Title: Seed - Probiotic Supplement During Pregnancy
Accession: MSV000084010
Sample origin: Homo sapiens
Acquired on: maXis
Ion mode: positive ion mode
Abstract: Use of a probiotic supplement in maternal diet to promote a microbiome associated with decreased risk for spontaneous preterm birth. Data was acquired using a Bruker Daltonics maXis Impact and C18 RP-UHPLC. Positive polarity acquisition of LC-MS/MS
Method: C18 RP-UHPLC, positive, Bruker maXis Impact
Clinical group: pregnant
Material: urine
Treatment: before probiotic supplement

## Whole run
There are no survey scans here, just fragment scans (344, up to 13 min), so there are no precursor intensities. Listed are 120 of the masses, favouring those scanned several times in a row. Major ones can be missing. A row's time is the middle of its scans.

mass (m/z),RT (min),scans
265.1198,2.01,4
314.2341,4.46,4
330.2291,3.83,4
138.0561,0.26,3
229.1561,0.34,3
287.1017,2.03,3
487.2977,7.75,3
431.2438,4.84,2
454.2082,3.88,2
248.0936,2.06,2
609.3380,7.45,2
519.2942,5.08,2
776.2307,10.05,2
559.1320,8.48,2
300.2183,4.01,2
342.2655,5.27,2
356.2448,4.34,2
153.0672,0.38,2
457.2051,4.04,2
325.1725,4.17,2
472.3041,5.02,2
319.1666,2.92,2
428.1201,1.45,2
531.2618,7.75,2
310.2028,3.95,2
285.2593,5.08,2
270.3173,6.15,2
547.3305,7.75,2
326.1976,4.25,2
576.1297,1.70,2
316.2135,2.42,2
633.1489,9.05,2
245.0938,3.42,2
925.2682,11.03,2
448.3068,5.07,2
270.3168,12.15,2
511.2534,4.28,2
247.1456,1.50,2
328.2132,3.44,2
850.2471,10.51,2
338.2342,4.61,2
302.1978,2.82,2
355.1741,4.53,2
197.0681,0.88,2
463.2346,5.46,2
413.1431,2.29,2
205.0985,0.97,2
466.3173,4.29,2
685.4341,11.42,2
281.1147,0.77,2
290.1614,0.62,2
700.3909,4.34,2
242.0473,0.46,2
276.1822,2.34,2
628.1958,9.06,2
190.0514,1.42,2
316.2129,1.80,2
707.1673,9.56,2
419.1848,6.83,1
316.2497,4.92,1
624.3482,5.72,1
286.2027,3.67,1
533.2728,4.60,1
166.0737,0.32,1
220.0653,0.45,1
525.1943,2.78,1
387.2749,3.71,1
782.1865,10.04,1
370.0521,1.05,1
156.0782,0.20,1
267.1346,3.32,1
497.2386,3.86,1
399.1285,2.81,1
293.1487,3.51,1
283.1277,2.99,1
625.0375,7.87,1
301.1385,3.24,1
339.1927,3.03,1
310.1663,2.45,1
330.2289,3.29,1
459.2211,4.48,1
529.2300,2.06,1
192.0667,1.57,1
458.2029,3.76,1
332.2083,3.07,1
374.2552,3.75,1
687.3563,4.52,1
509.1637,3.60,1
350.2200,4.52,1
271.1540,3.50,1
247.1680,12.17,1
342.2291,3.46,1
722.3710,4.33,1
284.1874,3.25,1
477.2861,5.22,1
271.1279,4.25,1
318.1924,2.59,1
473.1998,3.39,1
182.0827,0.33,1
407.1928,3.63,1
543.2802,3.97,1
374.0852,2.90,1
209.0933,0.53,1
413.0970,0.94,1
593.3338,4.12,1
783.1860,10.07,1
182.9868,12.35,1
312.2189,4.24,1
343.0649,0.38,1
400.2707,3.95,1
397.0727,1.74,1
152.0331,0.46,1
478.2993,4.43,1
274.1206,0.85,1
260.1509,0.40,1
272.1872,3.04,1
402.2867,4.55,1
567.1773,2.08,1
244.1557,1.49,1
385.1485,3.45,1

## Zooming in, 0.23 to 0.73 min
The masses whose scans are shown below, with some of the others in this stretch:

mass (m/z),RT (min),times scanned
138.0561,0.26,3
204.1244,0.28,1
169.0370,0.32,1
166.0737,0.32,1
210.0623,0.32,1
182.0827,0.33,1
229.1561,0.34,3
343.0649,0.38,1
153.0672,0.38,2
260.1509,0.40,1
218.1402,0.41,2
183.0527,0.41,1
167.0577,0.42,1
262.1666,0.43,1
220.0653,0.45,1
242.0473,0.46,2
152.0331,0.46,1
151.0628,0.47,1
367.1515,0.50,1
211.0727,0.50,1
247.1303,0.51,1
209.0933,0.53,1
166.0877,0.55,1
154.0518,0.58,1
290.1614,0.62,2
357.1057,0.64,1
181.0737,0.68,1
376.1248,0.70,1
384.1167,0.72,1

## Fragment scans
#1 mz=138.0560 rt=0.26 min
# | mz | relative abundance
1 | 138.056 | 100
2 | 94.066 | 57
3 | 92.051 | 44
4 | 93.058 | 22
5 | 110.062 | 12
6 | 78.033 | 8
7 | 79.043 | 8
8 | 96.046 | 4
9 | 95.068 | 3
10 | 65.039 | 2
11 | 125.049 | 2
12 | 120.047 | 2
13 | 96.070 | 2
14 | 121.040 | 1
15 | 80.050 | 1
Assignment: The ion is C7H8NO2+. Confidence 1.00. Class: Pyridines and derivatives.
Assigned peaks:
- 78.033 C5H4N+ (loss of C2H4O2)
- 79.043 C5H5N+•
- 92.051 C6H6N+ (loss of CH2O2)
- 93.058 C6H7N+•
- 94.066 C6H8N+ (loss of CO2)
- 96.046 C5H6NO+ (loss of C2H2O)
- 110.062 C6H8NO+ (loss of CO)
- 138.056 C7H8NO2+ (precursor)

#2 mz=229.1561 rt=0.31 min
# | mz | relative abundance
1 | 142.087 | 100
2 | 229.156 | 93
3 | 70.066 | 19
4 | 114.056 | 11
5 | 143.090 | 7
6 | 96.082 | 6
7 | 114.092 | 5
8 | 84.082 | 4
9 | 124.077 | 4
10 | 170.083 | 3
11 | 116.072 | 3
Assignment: The ion is C11H21N2O3+. Confidence 0.99.
Assigned peaks:
- 70.066 C4H8N+
- 84.082 C5H10N+
- 96.082 C6H10N+
- 114.056 C5H8NO2+
- 114.092 C6H12NO+
- 142.087 C7H12NO2+ (loss of C4H9NO)
- 229.156 C11H21N2O3+ (precursor)

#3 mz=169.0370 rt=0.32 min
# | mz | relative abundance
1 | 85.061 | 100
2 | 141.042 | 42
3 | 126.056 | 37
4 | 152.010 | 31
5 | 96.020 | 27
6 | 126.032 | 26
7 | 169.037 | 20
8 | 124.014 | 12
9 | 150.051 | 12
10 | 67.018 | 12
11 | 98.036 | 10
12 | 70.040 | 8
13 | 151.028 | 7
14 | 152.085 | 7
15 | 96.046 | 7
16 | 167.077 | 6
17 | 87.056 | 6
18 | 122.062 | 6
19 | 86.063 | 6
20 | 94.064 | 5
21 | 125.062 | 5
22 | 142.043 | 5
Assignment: The ion is C5H5N4O3+. A better scan would help confirm this. Much of the strong signal is not assigned to this ion.

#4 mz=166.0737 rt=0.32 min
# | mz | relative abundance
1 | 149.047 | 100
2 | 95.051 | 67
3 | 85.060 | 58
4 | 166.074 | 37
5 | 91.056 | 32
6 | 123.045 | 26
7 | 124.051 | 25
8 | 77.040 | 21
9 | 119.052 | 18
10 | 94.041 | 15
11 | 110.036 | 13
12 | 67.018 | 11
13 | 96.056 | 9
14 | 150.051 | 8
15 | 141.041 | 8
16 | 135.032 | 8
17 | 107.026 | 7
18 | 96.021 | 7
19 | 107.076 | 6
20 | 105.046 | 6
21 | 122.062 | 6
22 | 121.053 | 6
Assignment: C6H8N5O+; most likely C6H7N5O as [M+H]+. No structure assigned.

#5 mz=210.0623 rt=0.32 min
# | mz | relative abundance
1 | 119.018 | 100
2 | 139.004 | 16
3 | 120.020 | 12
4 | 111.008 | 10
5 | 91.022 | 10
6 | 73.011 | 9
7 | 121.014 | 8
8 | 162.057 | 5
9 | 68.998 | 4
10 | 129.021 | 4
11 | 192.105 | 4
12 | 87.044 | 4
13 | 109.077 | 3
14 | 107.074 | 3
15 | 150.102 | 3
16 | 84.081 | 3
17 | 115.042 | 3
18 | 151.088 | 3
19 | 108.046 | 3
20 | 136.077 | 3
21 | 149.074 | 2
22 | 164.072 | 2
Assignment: Formula candidates: C7H16NO2S2+ 0.11.

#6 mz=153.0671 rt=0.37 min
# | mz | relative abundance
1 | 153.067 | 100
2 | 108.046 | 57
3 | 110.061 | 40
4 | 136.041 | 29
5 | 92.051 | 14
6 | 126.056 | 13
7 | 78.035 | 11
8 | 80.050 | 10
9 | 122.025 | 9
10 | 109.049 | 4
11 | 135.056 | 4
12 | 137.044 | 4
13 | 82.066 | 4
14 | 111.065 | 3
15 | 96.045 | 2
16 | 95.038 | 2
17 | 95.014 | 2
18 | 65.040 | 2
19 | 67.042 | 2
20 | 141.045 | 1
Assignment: The ion is C7H9N2O2+. Confidence 1.00. Class: Pyridines and derivatives.
Assigned peaks:
- 78.035 C5H4N+ (loss of C2H5NO2)
- 80.050 C5H6N+ (loss of C2H3NO2)
- 82.066 C5H8N+ (loss of C2HNO2)
- 92.051 C6H6N+ (loss of CH3NO2)
- 96.045 C5H6NO+ (loss of C2H3NO)
- 108.046 C6H6NO+ (loss of CH3NO)
- 110.061 C6H8NO+ (loss of HNCO)
- 122.025 C6H4NO2+ (loss of CH5N)
- 126.056 C6H8NO2+ (loss of HCN)
- 135.056 C7H7N2O+ (loss of H2O)
- 136.041 C7H6NO2+ (loss of NH3)
- 153.067 C7H9N2O2+ (precursor)

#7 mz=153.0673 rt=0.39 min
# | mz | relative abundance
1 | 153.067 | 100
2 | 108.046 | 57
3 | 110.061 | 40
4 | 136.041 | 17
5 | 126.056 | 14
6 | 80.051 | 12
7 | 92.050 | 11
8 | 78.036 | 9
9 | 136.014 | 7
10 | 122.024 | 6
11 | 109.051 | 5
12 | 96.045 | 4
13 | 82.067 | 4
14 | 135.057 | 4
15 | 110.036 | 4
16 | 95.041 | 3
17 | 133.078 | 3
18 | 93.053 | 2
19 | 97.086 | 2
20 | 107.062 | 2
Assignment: The ion is C7H9N2O2+. Confidence 1.00. Class: Pyridines and derivatives.
Assigned peaks:
- 80.051 C5H6N+ (loss of C2H3NO2)
- 82.067 C5H8N+ (loss of C2HNO2)
- 92.050 C6H6N+ (loss of CH3NO2)
- 96.045 C5H6NO+ (loss of C2H3NO)
- 108.046 C6H6NO+ (loss of CH3NO)
- 110.061 C6H8NO+ (loss of HNCO)
- 122.024 C6H4NO2+ (loss of CH5N)
- 126.056 C6H8NO2+ (loss of HCN)
- 135.057 C7H7N2O+ (loss of H2O)
- 136.041 C7H6NO2+ (loss of NH3)
- 153.067 C7H9N2O2+ (precursor)

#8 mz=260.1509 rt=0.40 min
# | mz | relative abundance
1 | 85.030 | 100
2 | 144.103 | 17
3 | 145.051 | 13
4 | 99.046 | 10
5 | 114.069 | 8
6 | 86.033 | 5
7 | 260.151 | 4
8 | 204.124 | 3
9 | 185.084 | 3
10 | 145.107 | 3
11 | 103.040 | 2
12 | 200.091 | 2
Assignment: CAR 5:1;O, C12H21NO5, [M+H]+; acylcarnitine by its class-specific fragments.
Assigned peaks:
- 85.030 C4H5O2+
- 99.046 C5H7O2+
- 144.103 C7H14NO2+
- 145.051 C6H9O4+
- 260.151 C12H22NO5+ (precursor)

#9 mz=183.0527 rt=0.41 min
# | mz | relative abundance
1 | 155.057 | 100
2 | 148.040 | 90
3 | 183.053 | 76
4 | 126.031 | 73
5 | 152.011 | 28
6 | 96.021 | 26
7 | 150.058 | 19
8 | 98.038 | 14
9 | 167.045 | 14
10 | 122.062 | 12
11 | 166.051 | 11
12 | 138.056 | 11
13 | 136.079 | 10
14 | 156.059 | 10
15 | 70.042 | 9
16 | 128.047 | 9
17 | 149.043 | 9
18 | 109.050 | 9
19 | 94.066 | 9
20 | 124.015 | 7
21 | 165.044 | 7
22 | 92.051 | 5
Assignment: The ion is C6H7N4O3+. Confidence 1.00. Class: Imidazopyrimidines.
Assigned peaks:
- 124.015 C4H2N3O2+ (loss of C2H5NO)
- 126.031 C4H4N3O2+ (loss of C2H3NO)
- 128.047 C4H6N3O2+ (loss of C2HNO)
- 148.040 C6H4N4O+•
- 155.057 C5H7N4O2+ (loss of CO)
- 166.051 C6H6N4O2+•
- 183.053 C6H7N4O3+ (precursor)

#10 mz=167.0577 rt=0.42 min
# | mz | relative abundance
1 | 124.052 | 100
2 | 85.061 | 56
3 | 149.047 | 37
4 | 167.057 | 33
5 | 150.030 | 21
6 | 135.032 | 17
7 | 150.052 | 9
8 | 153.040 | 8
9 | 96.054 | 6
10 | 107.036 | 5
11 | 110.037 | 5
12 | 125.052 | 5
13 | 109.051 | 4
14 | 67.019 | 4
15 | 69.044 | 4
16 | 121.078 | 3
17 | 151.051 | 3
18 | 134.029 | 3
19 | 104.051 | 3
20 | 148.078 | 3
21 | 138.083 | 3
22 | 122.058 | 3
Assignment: C6H7N4O2+; most likely C6H6N4O2 as [M+H]+. No structure assigned. Confidence 0.95. Class: Imidazopyrimidines.
Chance of each structure for C6H6N4O2 [M+H]+:
- 0.27 3-Methylxanthine, Cn1c(=O)[nH]c(=O)c2[nH]cnc21
- 0.05 2-methoxy-1,7-dihydropurin-6-one, COc1nc2nc[nH]c2c(=O)[nH]1
- 0.03 1-Methylxanthine, Cn1c(=O)[nH]c2nc[nH]c2c1=O
- 0.65 not listed
Assigned peaks:
- 67.019 C4H3O+
- 107.036 C4H3N4+ (loss of C2H4O2)
- 109.051 C4H5N4+ (loss of C2H2O2)
- 110.037 C4H4N3O+ (loss of C2H3NO)
- 124.052 C5H6N3O+ (loss of HNCO)
- 135.032 C5H3N4O+ (loss of CH4O)
- 149.047 C6H5N4O+ (loss of H2O)
- 150.030 C6H4N3O2+ (loss of NH3)
- 167.057 C6H7N4O2+ (precursor)

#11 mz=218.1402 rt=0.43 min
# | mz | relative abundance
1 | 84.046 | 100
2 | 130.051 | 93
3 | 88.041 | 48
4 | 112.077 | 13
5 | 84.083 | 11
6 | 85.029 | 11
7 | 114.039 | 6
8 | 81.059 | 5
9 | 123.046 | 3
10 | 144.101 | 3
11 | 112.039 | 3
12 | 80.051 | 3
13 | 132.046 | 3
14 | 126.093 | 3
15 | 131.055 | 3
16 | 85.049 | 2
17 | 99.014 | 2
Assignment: The ion is C10H20NO4+. Confidence 1.00. Class: Carboxylic acids and derivatives.
Assigned peaks:
- 84.046 C4H6NO+
- 84.083 C5H10N+
- 85.029 C4H5O2+
- 88.041 C3H6NO2+
- 112.077 C6H10NO+
- 130.051 C5H8NO3+ (loss of C5H12O)

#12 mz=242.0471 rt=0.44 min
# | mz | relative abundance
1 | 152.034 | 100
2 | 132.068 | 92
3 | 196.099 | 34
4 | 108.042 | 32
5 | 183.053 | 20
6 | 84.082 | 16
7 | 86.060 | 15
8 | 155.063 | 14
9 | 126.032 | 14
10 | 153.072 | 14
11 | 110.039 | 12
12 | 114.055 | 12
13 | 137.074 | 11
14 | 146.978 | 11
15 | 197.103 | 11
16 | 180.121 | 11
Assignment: C8H13NNaO4S+; most likely C8H13NO4S as [M+Na]+. No structure assigned. Confidence 0.91. Class: Carboxylic acids and derivatives. Another ion of the same compound would help confirm this.
Assigned peaks:
- 84.082 C5H10N+
- 86.060 C4H8NO+
- 114.055 C5H8NO2+
- 132.068 C5H10NO3+
- 152.034 C5H7NNaO3+ (loss of C3H6OS)

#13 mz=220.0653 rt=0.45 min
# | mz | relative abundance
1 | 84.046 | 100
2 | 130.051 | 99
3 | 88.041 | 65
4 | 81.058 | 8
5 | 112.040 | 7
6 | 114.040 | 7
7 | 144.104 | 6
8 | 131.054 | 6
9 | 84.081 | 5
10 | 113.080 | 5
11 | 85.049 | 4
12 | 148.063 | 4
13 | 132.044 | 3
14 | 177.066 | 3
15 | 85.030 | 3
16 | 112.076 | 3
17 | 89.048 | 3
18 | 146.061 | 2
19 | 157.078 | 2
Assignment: Comes out with scan 12, and the two masses fit one molecule, C8H13NO4S, as [M+Na]+ there and [M+H]+ here. That would make the ion C8H14NO4S+.
Assigned peaks:
- 84.046 C4H6NO+
- 84.081 C5H10N+
- 88.041 C3H6NO2+
- 112.040 C5H6NO2+
- 130.051 C5H8NO3+ (loss of C3H6OS)

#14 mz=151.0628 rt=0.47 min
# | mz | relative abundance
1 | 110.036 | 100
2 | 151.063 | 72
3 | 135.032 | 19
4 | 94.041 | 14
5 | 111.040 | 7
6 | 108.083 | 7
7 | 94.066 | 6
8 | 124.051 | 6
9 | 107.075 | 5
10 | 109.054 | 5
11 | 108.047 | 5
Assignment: The ion is C6H7N4O+. Confidence 1.00. Class: Imidazopyrimidines.
Assigned peaks:
- 94.041 C4H4N3+ (loss of C2H3NO)
- 110.036 C4H4N3O+ (loss of C2H3N)
- 124.051 C5H6N3O+ (loss of HCN)
- 135.032 C5H3N4O+ (loss of CH4)
- 151.063 C6H7N4O+ (precursor)

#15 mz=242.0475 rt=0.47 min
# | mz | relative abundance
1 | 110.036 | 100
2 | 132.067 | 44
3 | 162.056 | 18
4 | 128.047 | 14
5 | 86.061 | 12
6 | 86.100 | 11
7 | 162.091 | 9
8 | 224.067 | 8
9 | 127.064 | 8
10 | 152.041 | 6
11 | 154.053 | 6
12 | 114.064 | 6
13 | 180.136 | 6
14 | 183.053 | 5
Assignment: C8H13NNaO4S+; most likely C8H13NO4S as [M+Na]+. No structure assigned. Confidence 0.91. Class: Carboxylic acids and derivatives. Another ion of the same compound would help confirm this.
Assigned peaks:
- 86.061 C4H8NO+
- 110.036 C6H6O2+•
- 132.067 C5H10NO3+
- 162.091 C8H13NNaO+ (loss of SO3)

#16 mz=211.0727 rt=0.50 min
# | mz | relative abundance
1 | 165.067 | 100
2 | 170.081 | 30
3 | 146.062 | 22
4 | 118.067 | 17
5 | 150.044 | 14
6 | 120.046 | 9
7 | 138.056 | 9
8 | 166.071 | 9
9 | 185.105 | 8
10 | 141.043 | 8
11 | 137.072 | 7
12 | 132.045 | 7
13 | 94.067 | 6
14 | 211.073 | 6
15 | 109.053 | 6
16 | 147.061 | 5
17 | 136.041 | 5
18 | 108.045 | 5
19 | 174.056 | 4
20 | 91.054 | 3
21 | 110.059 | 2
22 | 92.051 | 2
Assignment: C9H11N2O4+; most likely C9H10N2O4 as [M+H]+. No structure assigned. Confidence 1.00. Class: Carboxylic acids and derivatives.
Chance of each structure for C9H10N2O4 [M+H]+:
- 0.48 2-[(1-methyl-6-oxopyridine-3-carbonyl)amino]acetic acid, Cn1cc(C(=O)NCC(=O)O)ccc1=O
- 0.52 not listed
Assigned peaks:
- 94.067 C6H8N+
- 108.045 C6H6NO+
- 118.067 C8H8N+ (loss of CH3NO4)
- 120.046 C7H6NO+ (loss of C2H5NO3)
- 132.045 C8H6NO+ (loss of CH5NO3)
- 136.041 C7H6NO2+ (loss of C2H5NO2)
- 137.072 C7H9N2O+ (loss of C2H2O3)
- 138.056 C7H8NO2+ (loss of C2H3NO2)
- 150.044 C7H6N2O2+•
- 165.067 C8H9N2O2+ (loss of CH2O2)
- 211.073 C9H11N2O4+ (precursor)

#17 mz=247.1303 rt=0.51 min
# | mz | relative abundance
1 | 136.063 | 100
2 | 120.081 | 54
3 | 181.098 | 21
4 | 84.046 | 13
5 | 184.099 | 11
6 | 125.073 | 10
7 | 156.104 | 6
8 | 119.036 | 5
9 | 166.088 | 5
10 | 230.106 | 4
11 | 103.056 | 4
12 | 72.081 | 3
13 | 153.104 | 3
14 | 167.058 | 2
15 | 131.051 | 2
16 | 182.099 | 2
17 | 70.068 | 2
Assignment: C10H19N2O5+; most likely C10H18N2O5 as [M+H]+. No structure assigned. Confidence 0.80. Class: Carboxylic acids and derivatives.
Chance of each structure for C10H18N2O5 [M+H]+:
- 0.27 gamma-glutamylvaline, CC(C)C(NC(=O)CCC(N)C(=O)O)C(=O)O
- 0.07 2-amino-5-[[(1S)-1-carboxybutyl]amino]-5-oxopentanoic acid, CCCC(NC(=O)CCC(N)C(=O)O)C(=O)O
- 0.66 not listed
Assigned peaks:
- 84.046 C4H6NO+
- 119.036 C4H7O4+
- 120.081 C8H10N+
- 125.073 C6H9N2O+
- 156.104 C8H14NO2+ (loss of C2H5NO3)
- 166.088 C9H12NO2+
- 181.098 C9H13N2O2+
- 184.099 C9H14NO3+ (loss of CH5NO2)
- 230.106 C10H16NO5+ (loss of NH3)

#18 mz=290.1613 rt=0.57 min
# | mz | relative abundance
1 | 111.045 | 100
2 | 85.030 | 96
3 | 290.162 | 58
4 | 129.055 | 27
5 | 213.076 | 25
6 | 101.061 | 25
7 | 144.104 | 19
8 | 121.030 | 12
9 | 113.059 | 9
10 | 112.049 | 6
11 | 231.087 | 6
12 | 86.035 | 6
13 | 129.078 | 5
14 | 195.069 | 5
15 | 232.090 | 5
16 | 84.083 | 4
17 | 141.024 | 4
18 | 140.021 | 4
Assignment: CAR 6:1;O2, C13H23NO6, [M+H]+; acylcarnitine by its class-specific fragments.
Assigned peaks:
- 84.083 C5H10N+
- 85.030 C4H5O2+
- 101.061 C5H9O2+
- 111.045 C6H7O2+
- 121.030 C7H5O2+
- 129.055 C6H9O3+
- 140.021 C2H6NO6+
- 144.104 C7H14NO2+
- 213.076 C10H13O5+
- 231.087 C10H15O6+ (loss of C3H9N)
- 290.162 C13H24NO6+ (precursor)

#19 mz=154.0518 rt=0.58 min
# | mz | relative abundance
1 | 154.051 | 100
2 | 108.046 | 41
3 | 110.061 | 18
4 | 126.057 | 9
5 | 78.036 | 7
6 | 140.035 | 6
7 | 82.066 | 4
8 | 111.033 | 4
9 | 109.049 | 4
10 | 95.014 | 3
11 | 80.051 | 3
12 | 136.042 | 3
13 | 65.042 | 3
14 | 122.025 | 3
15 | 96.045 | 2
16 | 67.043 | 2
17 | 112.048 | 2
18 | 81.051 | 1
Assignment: C7H8NO3+; most likely C7H7NO3 as [M+H]+. No structure assigned. Confidence 0.98. Class: Pyridines and derivatives.
Chance of each structure for C7H7NO3 [M+H]+:
- 0.18 1-Methyl-6-oxo-1,6-dihydropyridine-3-carboxylic acid, Cn1cc(C(=O)O)ccc1=O
- 0.82 not listed
Assigned peaks:
- 80.051 C5H6N+ (loss of C2H2O3)
- 82.066 C5H8N+ (loss of C2O3)
- 95.014 C5H3O2+ (loss of C2H5NO)
- 96.045 C5H6NO+ (loss of C2H2O2)
- 108.046 C6H6NO+ (loss of CH2O2)
- 110.061 C6H8NO+ (loss of CO2)
- 122.025 C6H4NO2+ (loss of CH4O)
- 136.042 C7H6NO2+ (loss of H2O)
- 140.035 C6H6NO3+ (loss of CH2)
- 154.051 C7H8NO3+ (precursor)

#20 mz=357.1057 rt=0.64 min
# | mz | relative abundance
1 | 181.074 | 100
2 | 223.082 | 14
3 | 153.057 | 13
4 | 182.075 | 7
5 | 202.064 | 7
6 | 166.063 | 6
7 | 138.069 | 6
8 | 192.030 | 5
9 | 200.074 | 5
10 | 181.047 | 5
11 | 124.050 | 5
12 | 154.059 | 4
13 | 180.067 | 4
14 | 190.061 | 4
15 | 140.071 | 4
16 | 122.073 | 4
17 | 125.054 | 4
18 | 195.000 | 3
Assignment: Losses from the precursor: C6H8O6 to 181.074. By mass alone: 153.057 C8H9O3+. Formula candidates: C13H17N4O8+ 0.37.

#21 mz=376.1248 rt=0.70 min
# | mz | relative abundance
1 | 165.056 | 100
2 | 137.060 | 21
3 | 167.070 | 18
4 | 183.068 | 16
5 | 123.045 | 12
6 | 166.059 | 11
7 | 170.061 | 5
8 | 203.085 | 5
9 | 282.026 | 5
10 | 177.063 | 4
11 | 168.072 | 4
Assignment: C15H22NO10+; most likely C15H18O10 as [M+NH4]+. No structure assigned. Confidence 0.96. Class: Organooxygen compounds.
Chance of each structure for C15H18O10 [M+NH4]+:
- 0.08 O=C(O)CCc1cc(O)cc(OC2OC(C(=O)O)C(O)C(O)C2O)c1
- 0.03 O=C(CCc1cc(O)cc(O)c1)OC1OC(C(=O)O)C(O)C(O)C1O (in silico)
- 0.89 not listed
Assigned peaks:
- 123.045 C7H7O2+
- 137.060 C8H9O2+
- 165.056 C9H9O3+
- 170.061 C11H8NO+
- 183.068 C12H9NO+•

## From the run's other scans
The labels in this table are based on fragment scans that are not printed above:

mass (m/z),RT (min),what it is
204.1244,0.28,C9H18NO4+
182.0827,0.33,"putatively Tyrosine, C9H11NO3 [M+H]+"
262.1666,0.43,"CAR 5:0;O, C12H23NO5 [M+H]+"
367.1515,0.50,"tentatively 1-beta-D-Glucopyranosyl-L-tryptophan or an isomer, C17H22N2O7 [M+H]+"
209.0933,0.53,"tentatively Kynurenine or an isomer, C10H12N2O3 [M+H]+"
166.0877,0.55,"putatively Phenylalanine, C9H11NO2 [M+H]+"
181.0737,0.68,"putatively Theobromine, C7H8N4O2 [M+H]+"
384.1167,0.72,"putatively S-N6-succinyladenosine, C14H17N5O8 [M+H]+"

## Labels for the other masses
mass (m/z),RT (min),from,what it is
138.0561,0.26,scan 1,C7H8NO2+
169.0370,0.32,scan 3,probably C5H5N4O3+ (the spectrum may be mixed)
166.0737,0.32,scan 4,probably C6H7N5O [M+H]+
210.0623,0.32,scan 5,unassigned
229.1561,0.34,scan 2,C11H21N2O3+
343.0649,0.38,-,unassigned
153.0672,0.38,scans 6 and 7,C7H9N2O2+
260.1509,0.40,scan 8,"CAR 5:1;O, C12H21NO5 [M+H]+"
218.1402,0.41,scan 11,C10H20NO4+
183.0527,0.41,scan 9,C6H7N4O3+
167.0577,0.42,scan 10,probably C6H6N4O2 [M+H]+
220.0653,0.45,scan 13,probably C8H13NO4S [M+H]+
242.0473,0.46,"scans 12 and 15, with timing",probably [M+Na]+ of the molecule that gives 220.0653 (C8H13NO4S)
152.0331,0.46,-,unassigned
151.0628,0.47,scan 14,C6H7N4O+
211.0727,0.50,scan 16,probably C9H10N2O4 [M+H]+
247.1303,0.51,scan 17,probably C10H18N2O5 [M+H]+
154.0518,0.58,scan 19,probably C7H7NO3 [M+H]+
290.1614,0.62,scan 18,"CAR 6:1;O2, C13H23NO6 [M+H]+"
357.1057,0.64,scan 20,unassigned
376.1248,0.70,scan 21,probably C15H18O10 [M+NH4]+

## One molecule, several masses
- At 0.45 min, 2 masses probably come from one molecule, C8H13NO4S: 220.0653 [M+H]+ and 242.0473 [M+Na]+.